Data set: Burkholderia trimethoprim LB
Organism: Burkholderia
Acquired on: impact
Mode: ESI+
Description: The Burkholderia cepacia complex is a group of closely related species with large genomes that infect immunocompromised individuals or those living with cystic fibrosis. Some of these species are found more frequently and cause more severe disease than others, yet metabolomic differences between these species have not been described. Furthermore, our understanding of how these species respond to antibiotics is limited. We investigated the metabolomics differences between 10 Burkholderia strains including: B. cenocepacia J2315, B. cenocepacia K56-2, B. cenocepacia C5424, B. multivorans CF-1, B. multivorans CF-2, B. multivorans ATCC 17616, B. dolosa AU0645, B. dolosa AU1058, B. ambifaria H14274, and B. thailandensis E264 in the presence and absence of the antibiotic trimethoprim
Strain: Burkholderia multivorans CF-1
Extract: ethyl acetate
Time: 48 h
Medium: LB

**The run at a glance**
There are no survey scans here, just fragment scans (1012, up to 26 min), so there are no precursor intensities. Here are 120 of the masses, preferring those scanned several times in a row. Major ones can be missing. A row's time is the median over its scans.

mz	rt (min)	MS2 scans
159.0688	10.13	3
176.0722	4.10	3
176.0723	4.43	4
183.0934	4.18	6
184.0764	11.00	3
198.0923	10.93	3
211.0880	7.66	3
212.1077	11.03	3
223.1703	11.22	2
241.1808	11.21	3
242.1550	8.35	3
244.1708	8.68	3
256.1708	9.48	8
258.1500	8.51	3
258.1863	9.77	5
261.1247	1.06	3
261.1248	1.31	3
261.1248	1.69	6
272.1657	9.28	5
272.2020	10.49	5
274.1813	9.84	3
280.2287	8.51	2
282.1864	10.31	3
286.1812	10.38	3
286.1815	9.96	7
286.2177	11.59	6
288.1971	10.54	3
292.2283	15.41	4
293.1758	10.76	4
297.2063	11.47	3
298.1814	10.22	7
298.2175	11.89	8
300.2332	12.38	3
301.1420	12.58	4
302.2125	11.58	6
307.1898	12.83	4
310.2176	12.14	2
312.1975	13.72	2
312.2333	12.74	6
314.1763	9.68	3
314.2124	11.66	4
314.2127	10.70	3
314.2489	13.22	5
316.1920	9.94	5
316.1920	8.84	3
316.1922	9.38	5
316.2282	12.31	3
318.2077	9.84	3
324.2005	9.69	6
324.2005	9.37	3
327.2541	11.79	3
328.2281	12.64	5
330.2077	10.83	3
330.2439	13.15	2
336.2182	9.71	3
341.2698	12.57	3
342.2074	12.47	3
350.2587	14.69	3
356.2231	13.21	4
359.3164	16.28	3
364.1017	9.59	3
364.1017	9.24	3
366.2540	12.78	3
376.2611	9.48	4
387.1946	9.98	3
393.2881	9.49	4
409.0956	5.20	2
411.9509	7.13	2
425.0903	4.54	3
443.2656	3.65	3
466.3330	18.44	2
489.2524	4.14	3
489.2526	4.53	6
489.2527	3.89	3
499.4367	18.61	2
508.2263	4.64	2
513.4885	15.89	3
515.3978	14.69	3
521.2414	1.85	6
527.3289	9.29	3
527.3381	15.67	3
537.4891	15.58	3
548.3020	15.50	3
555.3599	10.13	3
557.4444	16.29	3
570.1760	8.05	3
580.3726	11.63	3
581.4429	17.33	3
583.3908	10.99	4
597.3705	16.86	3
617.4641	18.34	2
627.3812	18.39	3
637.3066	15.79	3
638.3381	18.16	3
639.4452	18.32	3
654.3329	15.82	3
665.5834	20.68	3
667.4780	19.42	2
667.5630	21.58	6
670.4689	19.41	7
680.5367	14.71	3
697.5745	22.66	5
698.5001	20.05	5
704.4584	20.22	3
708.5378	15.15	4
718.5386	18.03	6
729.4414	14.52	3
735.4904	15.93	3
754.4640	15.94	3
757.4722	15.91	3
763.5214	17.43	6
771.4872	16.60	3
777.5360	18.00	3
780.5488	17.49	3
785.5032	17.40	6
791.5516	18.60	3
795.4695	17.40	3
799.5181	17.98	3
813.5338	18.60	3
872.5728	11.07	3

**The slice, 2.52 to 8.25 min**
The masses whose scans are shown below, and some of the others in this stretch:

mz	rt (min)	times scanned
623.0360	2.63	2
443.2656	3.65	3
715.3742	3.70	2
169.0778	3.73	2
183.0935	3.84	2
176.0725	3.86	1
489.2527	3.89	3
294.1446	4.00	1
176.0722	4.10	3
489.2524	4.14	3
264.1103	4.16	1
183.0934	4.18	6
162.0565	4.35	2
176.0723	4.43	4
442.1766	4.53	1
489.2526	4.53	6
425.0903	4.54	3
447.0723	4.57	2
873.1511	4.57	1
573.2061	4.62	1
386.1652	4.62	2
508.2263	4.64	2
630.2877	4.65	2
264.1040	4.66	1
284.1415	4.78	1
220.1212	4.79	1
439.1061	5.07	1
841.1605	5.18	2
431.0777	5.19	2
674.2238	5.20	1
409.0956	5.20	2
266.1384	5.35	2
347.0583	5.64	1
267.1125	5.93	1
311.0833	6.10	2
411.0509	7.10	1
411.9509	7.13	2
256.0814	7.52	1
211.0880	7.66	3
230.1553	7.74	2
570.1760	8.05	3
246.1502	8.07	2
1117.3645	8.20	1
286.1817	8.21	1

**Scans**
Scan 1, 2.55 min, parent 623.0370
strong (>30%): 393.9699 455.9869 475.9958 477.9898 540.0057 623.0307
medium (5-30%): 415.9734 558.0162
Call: Likely inorganic or metal-containing ion. A better scan would help confirm this.

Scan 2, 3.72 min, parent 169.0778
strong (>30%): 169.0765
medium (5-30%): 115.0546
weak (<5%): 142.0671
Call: Tentatively Norharman, c1ccc2c(c1)[nH]c1cnccc12 (C11H8N2, [M+H]+).
Assigned peaks:
- m/z 169.0765 precursor
- m/z 115.0546 C9H7+ loss of C2H2N2
Possible structures for C11H8N2 [M+H]+ (probability):
- Norharman, c1ccc2c(c1)[nH]c1cnccc12 (63%)
- Carboline, c1ccc2c(c1)[nH]c1ncccc12 (4%)
- something else (33%)

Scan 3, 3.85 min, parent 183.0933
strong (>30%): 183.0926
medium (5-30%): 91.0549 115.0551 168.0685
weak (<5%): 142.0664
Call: Likely Harman, Cc1nccc2c1[nH]c1ccccc12 (C12H10N2, [M+H]+). Likely class: Harmala alkaloids.
Assigned peaks:
- m/z 183.0926 precursor
- m/z 168.0685 C11H8N2+•
- m/z 142.0664 C10H8N+ loss of C2H3N
- m/z 115.0551 C9H7+ loss of C3H4N2
- m/z 91.0549 C7H7+ loss of C5H4N2
Possible structures for C12H10N2 [M+H]+ (probability):
- Harman, Cc1nccc2c1[nH]c1ccccc12 (89%)
- something else (11%)

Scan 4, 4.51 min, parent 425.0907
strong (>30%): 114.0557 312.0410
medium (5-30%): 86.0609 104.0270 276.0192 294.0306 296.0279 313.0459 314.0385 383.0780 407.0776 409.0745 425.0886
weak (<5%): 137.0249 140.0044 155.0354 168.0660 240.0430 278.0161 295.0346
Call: Tentatively CC(=O)NC(C)C(=O)NC1C2C(=C(O)CC(O)C2O)C(=O)OC1(C)C(Cl)Cl (C16H22Cl2N2O7, [M+H]+).
Assigned peaks:
- m/z 425.0886 precursor
- m/z 407.0776 C16H21Cl2N2O6+ loss of H2O
- m/z 383.0780 C14H21Cl2N2O6+ loss of C2H2O
- m/z 312.0410 C11H16Cl2NO5+ loss of C5H7NO2
- m/z 294.0306 C11H14Cl2NO4+ loss of C5H9NO3
- m/z 276.0192 C11H12Cl2NO3+ loss of C5H11NO4
- m/z 114.0557 C5H8NO2+
- m/z 104.0270 C4H7ClN+
- m/z 86.0609 C4H8NO+
Possible structures for C16H22Cl2N2O7 [M+H]+ (probability):
- CC(=O)NC(C)C(=O)NC1C2C(=C(O)CC(O)C2O)C(=O)OC1(C)C(Cl)Cl (57%)
- something else (43%)

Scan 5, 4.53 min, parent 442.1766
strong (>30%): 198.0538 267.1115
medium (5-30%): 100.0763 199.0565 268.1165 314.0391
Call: Tentative formulas, best first: C19H29N3O7P+, score 0.14. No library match.

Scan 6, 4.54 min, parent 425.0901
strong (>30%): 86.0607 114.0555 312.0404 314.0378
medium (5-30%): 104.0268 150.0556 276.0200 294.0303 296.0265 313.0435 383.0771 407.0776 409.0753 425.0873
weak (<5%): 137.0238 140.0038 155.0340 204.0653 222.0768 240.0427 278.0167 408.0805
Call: Tentatively CC(=O)NC(C)C(=O)NC1C2C(=C(O)CC(O)C2O)C(=O)OC1(C)C(Cl)Cl (C16H22Cl2N2O7, [M+H]+).
Assigned peaks:
- m/z 425.0873 precursor
- m/z 407.0776 C16H21Cl2N2O6+ loss of H2O
- m/z 383.0771 C14H21Cl2N2O6+ loss of C2H2O
- m/z 312.0404 C11H16Cl2NO5+ loss of C5H7NO2
- m/z 296.0265 C14H12Cl2NO2+
- m/z 294.0303 C11H14Cl2NO4+ loss of C5H9NO3
- m/z 276.0200 C11H12Cl2NO3+ loss of C5H11NO4
- m/z 155.0340 C7H7O4+
- m/z 150.0556 C8H8NO2+
- m/z 114.0555 C5H8NO2+
- m/z 104.0268 C4H7ClN+
- m/z 86.0607 C4H8NO+
Possible structures for C16H22Cl2N2O7 [M+H]+ (probability):
- CC(=O)NC(C)C(=O)NC1C2C(=C(O)CC(O)C2O)C(=O)OC1(C)C(Cl)Cl (57%)
- something else (43%)

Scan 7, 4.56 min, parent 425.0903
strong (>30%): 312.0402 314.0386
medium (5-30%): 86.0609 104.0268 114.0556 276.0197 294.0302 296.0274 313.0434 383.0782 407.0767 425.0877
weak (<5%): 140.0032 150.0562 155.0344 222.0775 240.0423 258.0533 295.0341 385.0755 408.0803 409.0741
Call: Tentatively CC(=O)NC(C)C(=O)NC1C2C(=C(O)CC(O)C2O)C(=O)OC1(C)C(Cl)Cl (C16H22Cl2N2O7, [M+H]+).
Assigned peaks:
- m/z 425.0877 precursor
- m/z 407.0767 C16H21Cl2N2O6+ loss of H2O
- m/z 383.0782 C14H21Cl2N2O6+ loss of C2H2O
- m/z 312.0402 C11H16Cl2NO5+ loss of C5H7NO2
- m/z 294.0302 C11H14Cl2NO4+ loss of C5H9NO3
- m/z 276.0197 C11H12Cl2NO3+ loss of C5H11NO4
- m/z 114.0556 C5H8NO2+
- m/z 104.0268 C4H7ClN+
- m/z 86.0609 C4H8NO+
Possible structures for C16H22Cl2N2O7 [M+H]+ (probability):
- CC(=O)NC(C)C(=O)NC1C2C(=C(O)CC(O)C2O)C(=O)OC1(C)C(Cl)Cl (57%)
- something else (43%)

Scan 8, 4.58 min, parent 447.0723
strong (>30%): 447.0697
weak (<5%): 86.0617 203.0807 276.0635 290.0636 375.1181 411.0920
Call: Comes out with scan 4, and together they fit one molecule, C16H22Cl2N2O7, as [M+H]+ there and [M+Na]+ here. The ion is then C16H22Cl2N2NaO7+.
Assigned peaks:
- m/z 447.0697 precursor
- m/z 411.0920 C16H21ClN2NaO7+ loss of HCl
- m/z 290.0636 C12H13NNaO6+ loss of C4H9Cl2NO

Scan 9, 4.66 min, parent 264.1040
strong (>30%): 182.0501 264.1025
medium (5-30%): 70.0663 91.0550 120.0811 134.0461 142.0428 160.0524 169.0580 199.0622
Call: By mass alone: 120.0811 C8H10N+, 91.0550 C7H7+, 70.0663 C4H8N+. No confident formula. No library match.

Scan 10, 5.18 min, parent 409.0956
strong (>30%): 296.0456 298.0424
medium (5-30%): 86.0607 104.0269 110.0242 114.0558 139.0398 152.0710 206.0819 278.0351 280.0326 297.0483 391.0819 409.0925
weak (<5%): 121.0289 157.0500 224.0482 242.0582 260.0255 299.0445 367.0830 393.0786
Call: Ion C16H23Cl2N2O6+, likely [M+H]+ of C16H22Cl2N2O6; structure open.
Assigned peaks:
- m/z 409.0925 precursor
- m/z 391.0819 C16H21Cl2N2O5+ loss of H2O
- m/z 296.0456 C11H16Cl2NO4+ loss of C5H7NO2
- m/z 278.0351 C11H14Cl2NO3+ loss of C5H9NO3
- m/z 206.0819 C11H12NO3+
- m/z 152.0710 C8H10NO2+
- m/z 139.0398 C7H7O3+
- m/z 114.0558 C5H8NO2+
- m/z 110.0242 C5H4NO2+
- m/z 104.0269 C4H7ClN+
- m/z 86.0607 C4H8NO+
Possible structures for C16H22Cl2N2O6 [M+H]+ (probability):
- CC(=O)NC(C)C(=O)NC1C2CC(O)CC(O)=C2C(=O)OC1(C)C(Cl)Cl (in silico) (18%)
- something else (82%)

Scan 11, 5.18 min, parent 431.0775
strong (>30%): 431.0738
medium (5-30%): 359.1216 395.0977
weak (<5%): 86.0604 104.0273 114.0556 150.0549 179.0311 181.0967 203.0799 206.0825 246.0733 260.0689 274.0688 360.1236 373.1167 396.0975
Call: Elutes with scan 10, and the two masses fit one molecule, C16H22Cl2N2O6, as [M+H]+ there and [M+Na]+ here. The ion is then C16H22Cl2N2NaO6+.
Assigned peaks:
- m/z 431.0738 precursor
- m/z 395.0977 C16H21ClN2NaO6+ loss of HCl
- m/z 373.1167 C16H22ClN2O6+ loss of ClNa
- m/z 274.0688 C12H13NNaO5+ loss of C4H9Cl2NO
- m/z 206.0825 C11H12NO3+
- m/z 181.0967 C9H13N2O2+
- m/z 150.0549 C8H8NO2+
- m/z 114.0556 C5H8NO2+
- m/z 104.0273 C4H7ClN+
- m/z 86.0604 C4H8NO+

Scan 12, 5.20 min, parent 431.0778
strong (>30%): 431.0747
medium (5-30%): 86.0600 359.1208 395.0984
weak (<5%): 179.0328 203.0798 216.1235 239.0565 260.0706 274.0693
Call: Comes out with scan 10, and together they fit one molecule, C16H22Cl2N2O6, as [M+H]+ there and [M+Na]+ here. The ion is then C16H22Cl2N2NaO6+.
Assigned peaks:
- m/z 431.0747 precursor
- m/z 395.0984 C16H21ClN2NaO6+ loss of HCl
- m/z 274.0693 C12H13NNaO5+ loss of C4H9Cl2NO
- m/z 216.1235 C10H18NO4+
- m/z 203.0798 C9H12N2NaO2+
- m/z 179.0328 C7H8NaO4+
- m/z 86.0600 C4H8NO+

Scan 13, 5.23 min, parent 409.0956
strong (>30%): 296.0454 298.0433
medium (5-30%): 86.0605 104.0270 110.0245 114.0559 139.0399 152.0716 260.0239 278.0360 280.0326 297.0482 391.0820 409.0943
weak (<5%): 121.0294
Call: Ion C16H23Cl2N2O6+, likely [M+H]+ of C16H22Cl2N2O6; structure open.
Assigned peaks:
- m/z 409.0943 precursor
- m/z 391.0820 C16H21Cl2N2O5+ loss of H2O
- m/z 296.0454 C11H16Cl2NO4+ loss of C5H7NO2
- m/z 278.0360 C11H14Cl2NO3+ loss of C5H9NO3
- m/z 260.0239 C11H12Cl2NO2+ loss of C5H11NO4
- m/z 152.0716 C8H10NO2+
- m/z 139.0399 C7H7O3+
- m/z 121.0294 C7H5O2+
- m/z 114.0559 C5H8NO2+
- m/z 110.0245 C5H4NO2+
- m/z 104.0270 C4H7ClN+
- m/z 86.0605 C4H8NO+
Possible structures for C16H22Cl2N2O6 [M+H]+ (probability):
- CC(=O)NC(C)C(=O)NC1C2CC(O)CC(O)=C2C(=O)OC1(C)C(Cl)Cl (in silico) (18%)
- something else (82%)

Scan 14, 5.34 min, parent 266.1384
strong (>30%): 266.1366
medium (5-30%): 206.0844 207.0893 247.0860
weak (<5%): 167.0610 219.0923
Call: Tentative composition C12H21NNaO4+. Another ion of the same compound would help confirm this.

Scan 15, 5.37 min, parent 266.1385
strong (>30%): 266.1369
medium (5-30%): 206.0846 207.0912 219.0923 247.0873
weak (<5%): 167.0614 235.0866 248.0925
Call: Tentative composition C12H21NNaO4+. Another ion of the same compound would help confirm this.

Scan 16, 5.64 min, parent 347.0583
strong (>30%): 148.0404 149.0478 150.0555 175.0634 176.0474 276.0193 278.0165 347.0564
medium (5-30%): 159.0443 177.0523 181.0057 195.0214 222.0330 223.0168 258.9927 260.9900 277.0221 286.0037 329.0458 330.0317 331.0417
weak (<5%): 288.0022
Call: Ion C14H17Cl2N2O4+, likely [M+H]+ of C14H16Cl2N2O4; structure open.
Assigned peaks:
- m/z 347.0564 precursor
- m/z 330.0317 C14H14Cl2NO4+ loss of NH3
- m/z 329.0458 C14H15Cl2N2O3+ loss of H2O
- m/z 286.0037 C12H10Cl2NO3+ loss of C2H7NO
- m/z 276.0193 C11H12Cl2NO3+ loss of C3H5NO
- m/z 258.9927 C11H9Cl2O3+ loss of C3H8N2O
- m/z 223.0168 C11H8ClO3+ loss of C3H9ClN2O
- m/z 222.0330 C11H9ClNO2+ loss of C3H8ClNO2
- m/z 195.0214 C10H8ClO2+ loss of C4H9ClN2O2
- m/z 181.0057 C9H6ClO2+ loss of C5H11ClN2O2
- m/z 176.0474 C7H11ClNO2+ loss of C7H6ClNO2
- m/z 175.0634 C7H12ClN2O+ loss of C7H5ClO3
- m/z 159.0443 C10H7O2+ loss of C4H10Cl2N2O2
- m/z 150.0555 C8H8NO2+ loss of C6H9Cl2NO2
- m/z 149.0478 C5H10ClN2O+ loss of C9H7ClO3
- m/z 148.0404 C8H6NO2+ loss of C6H11Cl2NO2
Possible structures for C14H16Cl2N2O4 [M+H]+ (probability):
- CC(N)C(=O)NC1c2cccc(O)c2C(=O)OC1(C)C(Cl)Cl (23%)
- something else (77%)

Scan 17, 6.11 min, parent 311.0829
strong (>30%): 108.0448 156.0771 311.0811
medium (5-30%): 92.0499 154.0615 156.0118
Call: Likely Sulfadimethoxine, COc1cc(NS(=O)(=O)c2ccc(N)cc2)nc(OC)n1 or a close isomer (C12H14N4O4S, [M+H]+).
Assigned peaks:
- m/z 311.0811 precursor
- m/z 156.0771 C6H10N3O2+ loss of C6H5NO2S
- m/z 156.0118 C6H6NO2S+ loss of C6H9N3O2
- m/z 154.0615 C6H8N3O2+ loss of C6H7NO2S
- m/z 108.0448 C6H6NO+
- m/z 92.0499 C6H6N+
Possible structures for C12H14N4O4S [M+H]+ (probability):
- Sulfadimethoxine, COc1cc(NS(=O)(=O)c2ccc(N)cc2)nc(OC)n1 (41%)
- Sulfadoxine, COc1ncnc(NS(=O)(=O)c2ccc(N)cc2)c1OC (19%)
- sulphamoprine, COc1cc(OC)nc(NS(=O)(=O)c2ccc(N)cc2)n1 (5%)
- Nc1ccc(S(=O)(=O)Nc2ccn(CCO)c(=O)n2)cc1 (in silico) (3%)
- something else (32%)

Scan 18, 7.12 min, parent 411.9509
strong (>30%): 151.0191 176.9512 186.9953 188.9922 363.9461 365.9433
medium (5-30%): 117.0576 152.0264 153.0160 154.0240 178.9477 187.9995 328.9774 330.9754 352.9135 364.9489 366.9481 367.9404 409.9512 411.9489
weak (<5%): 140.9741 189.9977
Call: Mass differences fit CH2O2 to 365.9433, CH4S to 363.9461. No confident formula. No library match.

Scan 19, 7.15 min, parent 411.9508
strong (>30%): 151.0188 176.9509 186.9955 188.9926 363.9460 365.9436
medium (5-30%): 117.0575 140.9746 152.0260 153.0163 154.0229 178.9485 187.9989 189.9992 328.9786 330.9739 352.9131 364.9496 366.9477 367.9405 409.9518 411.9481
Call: Mass differences fit CH2O2 to 365.9436, CH4S to 363.9460. No confident formula. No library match.

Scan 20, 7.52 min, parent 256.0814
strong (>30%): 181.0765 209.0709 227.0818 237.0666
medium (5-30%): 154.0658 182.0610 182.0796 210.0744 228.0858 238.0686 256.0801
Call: Tentative composition C14H11N2O3+. What was isolated is the M+1 isotope of that ion.

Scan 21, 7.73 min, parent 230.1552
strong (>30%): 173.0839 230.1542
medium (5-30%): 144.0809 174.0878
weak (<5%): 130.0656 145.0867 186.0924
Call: Tentatively 3-Methyl-2-pentyl-1H-quinolin-4-one, CCCCCc1[nH]c2ccccc2c(=O)c1C (C15H19NO, [M+H]+).
Assigned peaks:
- m/z 230.1542 precursor
- m/z 186.0924 C12H12NO+ loss of C3H8
- m/z 173.0839 C11H11NO+•
- m/z 144.0809 C10H10N+ loss of C5H10O
- m/z 130.0656 C9H8N+ loss of C6H12O
Possible structures for C15H19NO [M+H]+ (probability):
- 3-Methyl-2-pentyl-1H-quinolin-4-one, CCCCCc1[nH]c2ccccc2c(=O)c1C (62%)
- 1-Methyl-2-pentyl-4(1H)-quinolinone, CCCCCc1cc(=O)c2ccccc2n1C (4%)
- 2-methyl-3-pentyl-1H-quinolin-4-one, CCCCCc1c(C)[nH]c2ccccc2c1=O (4%)
- something else (30%)

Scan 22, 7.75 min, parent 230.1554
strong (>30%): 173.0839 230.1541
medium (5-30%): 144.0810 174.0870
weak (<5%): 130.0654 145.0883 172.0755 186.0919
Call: Tentatively 3-Methyl-2-pentyl-1H-quinolin-4-one, CCCCCc1[nH]c2ccccc2c(=O)c1C (C15H19NO, [M+H]+). Likely class: Quinolines and derivatives.
Assigned peaks:
- m/z 230.1541 precursor
- m/z 186.0919 C12H12NO+ loss of C3H8
- m/z 173.0839 C11H11NO+•
- m/z 172.0755 C11H10NO+ loss of C4H10
- m/z 144.0810 C10H10N+ loss of C5H10O
Possible structures for C15H19NO [M+H]+ (probability):
- 3-Methyl-2-pentyl-1H-quinolin-4-one, CCCCCc1[nH]c2ccccc2c(=O)c1C (62%)
- 1-Methyl-2-pentyl-4(1H)-quinolinone, CCCCCc1cc(=O)c2ccccc2n1C (4%)
- 2-methyl-3-pentyl-1H-quinolin-4-one, CCCCCc1c(C)[nH]c2ccccc2c1=O (4%)
- something else (30%)

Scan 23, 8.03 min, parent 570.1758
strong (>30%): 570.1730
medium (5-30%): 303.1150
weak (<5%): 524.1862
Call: Likely Burkholdac B, CCC(C)C1NC(=O)C2CSSCCC=CC(CC(=O)NC(CCSC)C(=O)N2)OC(=O)CC1O or a close isomer (C23H37N3O6S3, [M+Na]+). A better scan would help confirm this.
Assigned peaks:
- m/z 570.1730 precursor
- m/z 524.1862 C22H35N3NaO6S2+ loss of CH2S
Possible structures for C23H37N3O6S3 [M+Na]+ (probability):
- Burkholdac B, CCC(C)C1NC(=O)C2CSSCCC=CC(CC(=O)NC(CCSC)C(=O)N2)OC(=O)CC1O (21%)
- CSCCC1NC(=O)CC2C=CCCSSCC(NC1=O)C(=O)NC(CC(C)C)C(O)CC(=O)O2 (8%)
- something else (71%)

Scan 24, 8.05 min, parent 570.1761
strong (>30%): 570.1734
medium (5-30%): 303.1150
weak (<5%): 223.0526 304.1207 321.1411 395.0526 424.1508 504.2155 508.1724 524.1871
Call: Likely Burkholdac B, CCC(C)C1NC(=O)C2CSSCCC=CC(CC(=O)NC(CCSC)C(=O)N2)OC(=O)CC1O or a close isomer (C23H37N3O6S3, [M+Na]+).
Assigned peaks:
- m/z 570.1734 precursor
- m/z 524.1871 C22H35N3NaO6S2+ loss of CH2S
- m/z 508.1724 C22H35N3NaO3S3+ loss of CH2O3
- m/z 504.2155 C23H35N3NaO6S+ loss of H2S2
- m/z 395.0526 C15H20N2NaO3S3+ loss of C8H17NO3
Possible structures for C23H37N3O6S3 [M+Na]+ (probability):
- Burkholdac B, CCC(C)C1NC(=O)C2CSSCCC=CC(CC(=O)NC(CCSC)C(=O)N2)OC(=O)CC1O (30%)
- CSCCC1NC(=O)CC2C=CCCSSCC(NC1=O)C(=O)NC(CC(C)C)C(O)CC(=O)O2 (11%)
- something else (59%)

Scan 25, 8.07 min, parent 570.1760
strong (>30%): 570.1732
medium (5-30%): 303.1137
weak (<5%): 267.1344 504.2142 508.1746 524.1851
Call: Likely Burkholdac B, CCC(C)C1NC(=O)C2CSSCCC=CC(CC(=O)NC(CCSC)C(=O)N2)OC(=O)CC1O or a close isomer (C23H37N3O6S3, [M+Na]+). A better scan would help confirm this.
Assigned peaks:
- m/z 570.1732 precursor
- m/z 524.1851 C22H35N3NaO6S2+ loss of CH2S
- m/z 508.1746 C22H35N3NaO3S3+ loss of CH2O3
- m/z 504.2142 C23H35N3NaO6S+ loss of H2S2
Possible structures for C23H37N3O6S3 [M+Na]+ (probability):
- Burkholdac B, CCC(C)C1NC(=O)C2CSSCCC=CC(CC(=O)NC(CCSC)C(=O)N2)OC(=O)CC1O (21%)
- CSCCC1NC(=O)CC2C=CCCSSCC(NC1=O)C(=O)NC(CC(C)C)C(O)CC(=O)O2 (8%)
- something else (71%)

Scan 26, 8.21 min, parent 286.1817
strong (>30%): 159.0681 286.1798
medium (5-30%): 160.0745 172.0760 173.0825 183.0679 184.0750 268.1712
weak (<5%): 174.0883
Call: Ion C18H24NO2+, likely [M+H]+ of C18H23NO2; structure open.
Assigned peaks:
- m/z 286.1798 precursor
- m/z 268.1712 C18H22NO+ loss of H2O
- m/z 184.0750 C12H10NO+ loss of C6H14O
- m/z 183.0679 C12H9NO+•
- m/z 172.0760 C11H10NO+ loss of C7H14O
- m/z 159.0681 C10H9NO+•
Possible structures for C18H23NO2 [M+H]+ (probability):
- CCCCCCC(=O)CCc1cc(=O)c2ccccc2[nH]1 (in silico) (15%)
- 3-methyl-2-octanoyl-1H-quinolin-4-one, CCCCCCCC(=O)c1[nH]c2ccccc2c(=O)c1C (6%)
- CC(=O)CCCCCCCc1cc(=O)c2ccccc2[nH]1 (3%)
- something else (76%)

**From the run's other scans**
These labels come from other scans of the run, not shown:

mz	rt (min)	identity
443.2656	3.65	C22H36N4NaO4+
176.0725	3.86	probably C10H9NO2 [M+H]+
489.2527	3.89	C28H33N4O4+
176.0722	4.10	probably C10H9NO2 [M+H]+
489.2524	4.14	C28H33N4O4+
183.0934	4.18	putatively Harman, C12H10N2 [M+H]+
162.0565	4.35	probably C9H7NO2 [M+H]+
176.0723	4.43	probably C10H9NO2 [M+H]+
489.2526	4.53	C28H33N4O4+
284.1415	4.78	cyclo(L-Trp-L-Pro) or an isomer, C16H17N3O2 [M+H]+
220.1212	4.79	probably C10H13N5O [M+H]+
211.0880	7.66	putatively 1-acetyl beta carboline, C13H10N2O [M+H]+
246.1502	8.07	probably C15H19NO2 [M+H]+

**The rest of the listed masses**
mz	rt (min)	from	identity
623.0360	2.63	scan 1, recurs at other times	probably an inorganic or metal-containing ion (perhaps background, or a peak's tail)
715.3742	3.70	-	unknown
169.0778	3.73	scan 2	tentatively Norharman, C11H8N2 [M+H]+
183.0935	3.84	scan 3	likely Harman, C12H10N2 [M+H]+
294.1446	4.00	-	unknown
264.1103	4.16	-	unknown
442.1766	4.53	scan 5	unknown
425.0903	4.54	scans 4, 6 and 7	tentatively CC(=O)NC(C)C(=O)NC1C2C(=C(O)CC(O)C2O)C(=O)OC1(C)C(Cl)Cl, C16H22Cl2N2O7 [M+H]+
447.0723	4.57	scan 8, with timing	probably [M+Na]+ of the molecule that gives 425.0903 (C16H22Cl2N2O7)
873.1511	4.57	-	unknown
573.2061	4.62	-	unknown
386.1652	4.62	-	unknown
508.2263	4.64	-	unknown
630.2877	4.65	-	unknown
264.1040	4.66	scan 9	unknown
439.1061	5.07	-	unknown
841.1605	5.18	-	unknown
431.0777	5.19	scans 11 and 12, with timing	probably [M+Na]+ of the molecule that gives 409.0956 (C16H22Cl2N2O6)
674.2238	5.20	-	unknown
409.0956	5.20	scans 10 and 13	probably C16H22Cl2N2O6 [M+H]+
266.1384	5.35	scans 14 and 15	tentatively C12H21NNaO4+
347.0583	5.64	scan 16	probably C14H16Cl2N2O4 [M+H]+
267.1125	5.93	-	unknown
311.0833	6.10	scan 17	likely Sulfadimethoxine or an isomer, C12H14N4O4S [M+H]+, often an added standard
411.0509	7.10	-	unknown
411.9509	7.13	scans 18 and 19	unknown
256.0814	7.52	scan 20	perhaps an isotope peak of C14H11N2O3+
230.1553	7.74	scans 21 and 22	tentatively 3-Methyl-2-pentyl-1H-quinolin-4-one, C15H19NO [M+H]+
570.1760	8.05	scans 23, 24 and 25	likely Burkholdac B or an isomer, C23H37N3O6S3 [M+Na]+
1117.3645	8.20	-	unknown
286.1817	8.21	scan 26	probably C18H23NO2 [M+H]+

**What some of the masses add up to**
- At 4.54 min, 2 masses probably come from one molecule, tentatively CC(=O)NC(C)C(=O)NC1C2C(=C(O)CC(O)C2O)C(=O)OC1(C)C(Cl)Cl (C16H22Cl2N2O7): 425.0903 [M+H]+ and 447.0723 [M+Na]+.
- At 5.20 min, 2 masses probably come from one molecule, C16H22Cl2N2O6: 409.0956 [M+H]+ and 431.0777 [M+Na]+.